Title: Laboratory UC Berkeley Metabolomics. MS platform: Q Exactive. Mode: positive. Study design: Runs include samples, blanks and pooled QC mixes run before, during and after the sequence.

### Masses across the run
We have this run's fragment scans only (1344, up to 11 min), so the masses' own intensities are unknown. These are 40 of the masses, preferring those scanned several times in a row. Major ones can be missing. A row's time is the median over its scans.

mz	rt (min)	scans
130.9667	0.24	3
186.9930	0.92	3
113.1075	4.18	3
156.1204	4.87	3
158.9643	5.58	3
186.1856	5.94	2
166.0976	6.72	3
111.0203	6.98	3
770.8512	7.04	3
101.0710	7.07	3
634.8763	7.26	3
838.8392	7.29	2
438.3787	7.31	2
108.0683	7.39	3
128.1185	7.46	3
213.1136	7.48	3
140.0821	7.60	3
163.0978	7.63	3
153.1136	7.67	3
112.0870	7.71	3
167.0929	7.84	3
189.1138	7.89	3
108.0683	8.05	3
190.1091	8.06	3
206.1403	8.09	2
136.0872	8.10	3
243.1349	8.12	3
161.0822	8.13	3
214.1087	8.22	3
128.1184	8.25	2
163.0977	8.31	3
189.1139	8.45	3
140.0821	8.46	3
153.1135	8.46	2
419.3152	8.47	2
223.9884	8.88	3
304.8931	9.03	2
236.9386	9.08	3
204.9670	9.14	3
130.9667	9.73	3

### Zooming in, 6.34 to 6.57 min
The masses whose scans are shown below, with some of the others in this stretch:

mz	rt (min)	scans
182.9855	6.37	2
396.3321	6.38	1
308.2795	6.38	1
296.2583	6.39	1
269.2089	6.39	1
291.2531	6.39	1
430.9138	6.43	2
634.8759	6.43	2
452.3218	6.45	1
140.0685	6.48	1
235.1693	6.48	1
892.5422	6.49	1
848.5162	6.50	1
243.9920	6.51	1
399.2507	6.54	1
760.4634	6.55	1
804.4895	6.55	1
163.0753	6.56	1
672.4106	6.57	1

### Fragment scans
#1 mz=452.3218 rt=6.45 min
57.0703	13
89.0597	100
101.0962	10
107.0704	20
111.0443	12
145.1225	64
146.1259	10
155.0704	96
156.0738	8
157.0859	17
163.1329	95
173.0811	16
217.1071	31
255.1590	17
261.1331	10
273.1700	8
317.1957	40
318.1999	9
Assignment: Likely Bis[2-(2-butoxyethoxy)ethyl] hexandioate, CCCCOCCOCCOC(=O)CCCCC(=O)OCCOCCOCCCC (C22H42O8, [M+NH4]+).
Annotated peaks: 57.0703 C4H9+ (*CCCC); 89.0597 C4H9O2+; 101.0962 C6H13O+ (*CCOCCCC); 107.0704 C4H11O3+; 111.0443 C6H7O2+; 145.1225 C8H17O2+ (*CCOCCOCCCC); 155.0704 C8H11O3+; 157.0859 C8H13O3+; 163.1329 C8H19O3+ (*OCCOCCOCCCC); 173.0811 C8H13O4+; 217.1071 C10H17O5+
Ranked candidates for C22H42O8 [M+NH4]+: Bis[2-(2-butoxyethoxy)ethyl] hexandioate, CCCCOCCOCCOC(=O)CCCCC(=O)OCCOCCOCCCC, p=0.70; bis[2-(2-butoxyethoxy)ethyl] 2-propylpropanedioate, CCCCOCCOCCOC(=O)C(CCC)C(=O)OCCOCCOCCCC, p=0.03; not listed, p=0.27

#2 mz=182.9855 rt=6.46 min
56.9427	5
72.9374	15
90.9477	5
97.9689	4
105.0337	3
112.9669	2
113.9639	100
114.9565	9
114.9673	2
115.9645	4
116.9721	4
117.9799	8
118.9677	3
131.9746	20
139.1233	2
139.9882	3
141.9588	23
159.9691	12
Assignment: Reads as inorganic or metal-containing ion.

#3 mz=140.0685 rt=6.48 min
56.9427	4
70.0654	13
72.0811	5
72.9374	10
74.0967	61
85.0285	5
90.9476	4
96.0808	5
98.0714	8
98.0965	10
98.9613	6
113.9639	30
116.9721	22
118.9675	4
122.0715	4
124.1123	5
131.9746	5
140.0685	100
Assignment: By mass alone: 98.0714 C4H8N3+, 72.0811 C4H10N+, 70.0654 C4H8N+. Often a marker: 70.0654 (proline immonium); isomers are possible.

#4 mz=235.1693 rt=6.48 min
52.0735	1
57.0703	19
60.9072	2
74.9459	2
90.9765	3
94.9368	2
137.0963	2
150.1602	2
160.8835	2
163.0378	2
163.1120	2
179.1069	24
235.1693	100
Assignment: Likely 3,5-Ditert-butyl-4-hydroxybenzaldehyde, CC(C)(C)c1cc(C=O)cc(C(C)(C)C)c1O (C15H22O2, [M+H]+).
Annotated peaks: 57.0703 C4H9+ (*C(C)(C)C); 137.0963 C9H13O+ loss of C6H10O; 163.1120 C11H15O+ loss of C4H8O; 179.1069 C11H15O2+ (*c1cc(C=O)cc(C(C)(C)C)c1O); 235.1693 precursor
Ranked candidates for C15H22O2 [M+H]+: 3,5-Ditert-butyl-4-hydroxybenzaldehyde, CC(C)(C)c1cc(C=O)cc(C(C)(C)C)c1O, p=0.80; 3,5-Di-tert-butylsalicylaldehyde, CC(C)(C)c1cc(C=O)c(O)c(C(C)(C)C)c1, p=0.08; not listed, p=0.12

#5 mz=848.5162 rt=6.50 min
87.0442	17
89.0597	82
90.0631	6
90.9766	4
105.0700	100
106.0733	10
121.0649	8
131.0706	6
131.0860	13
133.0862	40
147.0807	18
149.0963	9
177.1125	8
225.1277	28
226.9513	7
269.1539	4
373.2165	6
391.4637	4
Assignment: Ion C46H74NO13+, likely [M+NH4]+ of C46H70O13; structure open.
Annotated peaks: 87.0442 C4H7O2+; 105.0700 C8H9+; 121.0649 C8H9O+; 131.0706 C6H11O3+; 131.0860 C10H11+; 147.0807 C10H11O+; 149.0963 C10H13O+; 225.1277 C16H17O+; 373.2165 C26H29O2+
Ranked candidates for C46H70O13 [M+NH4]+: CC(OCCOCCOCCOCCOCCOCCOCCOCCOCCOCCOCCOCCOc1ccc(C(C)c2ccccc2)cc1)c1ccccc1 (in silico), p=0.11; not listed, p=0.89

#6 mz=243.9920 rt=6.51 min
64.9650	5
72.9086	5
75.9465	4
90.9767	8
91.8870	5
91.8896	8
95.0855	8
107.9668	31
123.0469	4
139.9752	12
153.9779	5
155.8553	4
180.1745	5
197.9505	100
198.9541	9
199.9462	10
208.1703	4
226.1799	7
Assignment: Reads as inorganic or metal-containing ion.

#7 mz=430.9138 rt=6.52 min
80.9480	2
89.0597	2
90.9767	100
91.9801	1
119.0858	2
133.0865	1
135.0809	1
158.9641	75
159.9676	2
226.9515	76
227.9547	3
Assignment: Reads as salt cluster ion.

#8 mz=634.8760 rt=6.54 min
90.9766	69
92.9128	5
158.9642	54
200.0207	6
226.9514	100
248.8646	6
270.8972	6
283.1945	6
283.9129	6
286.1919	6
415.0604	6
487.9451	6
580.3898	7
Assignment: Reads as salt cluster ion.

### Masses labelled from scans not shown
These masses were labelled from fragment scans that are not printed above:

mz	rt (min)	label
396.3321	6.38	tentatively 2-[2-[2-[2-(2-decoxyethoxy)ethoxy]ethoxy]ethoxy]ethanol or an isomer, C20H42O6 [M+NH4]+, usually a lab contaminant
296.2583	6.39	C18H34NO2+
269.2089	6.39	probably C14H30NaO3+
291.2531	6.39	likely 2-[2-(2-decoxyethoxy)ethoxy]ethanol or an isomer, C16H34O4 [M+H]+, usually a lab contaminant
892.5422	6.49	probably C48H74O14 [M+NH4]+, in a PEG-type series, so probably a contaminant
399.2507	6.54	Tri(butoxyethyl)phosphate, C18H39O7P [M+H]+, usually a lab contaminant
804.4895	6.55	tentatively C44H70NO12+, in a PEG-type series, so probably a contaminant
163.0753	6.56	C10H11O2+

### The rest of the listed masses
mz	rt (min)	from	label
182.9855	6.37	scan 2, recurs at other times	probably an inorganic or metal-containing ion (perhaps background, or a peak's tail)
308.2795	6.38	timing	probably [M+NH4]+ of the molecule that gives 291.2531 (likely 2-[2-(2-decoxyethoxy)ethoxy]ethanol or an isomer), usually a lab contaminant
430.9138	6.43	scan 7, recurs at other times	probably a salt cluster ion (perhaps background, or a peak's tail)
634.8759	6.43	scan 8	probably a salt cluster ion
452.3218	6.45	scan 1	likely Bis[2-(2-butoxyethoxy)ethyl] hexandioate, C22H42O8 [M+NH4]+, usually a lab contaminant
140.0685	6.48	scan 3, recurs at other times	not assigned (perhaps background, or a peak's tail)
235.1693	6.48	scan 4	likely 3,5-Ditert-butyl-4-hydroxybenzaldehyde, C15H22O2 [M+H]+, usually a lab contaminant
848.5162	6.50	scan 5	probably C46H70O13 [M+NH4]+, in a PEG-type series, so probably a contaminant
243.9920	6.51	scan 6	probably an inorganic or metal-containing ion
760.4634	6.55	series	probably a PEG-type polymer or detergent, one of a series 44.026 Da apart in neutral mass
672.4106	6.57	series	probably a PEG-type polymer or detergent, one of a series 44.026 Da apart in neutral mass

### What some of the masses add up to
- At 6.39 min, 2 masses probably come from one molecule, likely 2-[2-(2-decoxyethoxy)ethoxy]ethanol or an isomer (C16H34O4), usually a lab contaminant: 291.2531 [M+H]+ and 308.2795 [M+NH4]+.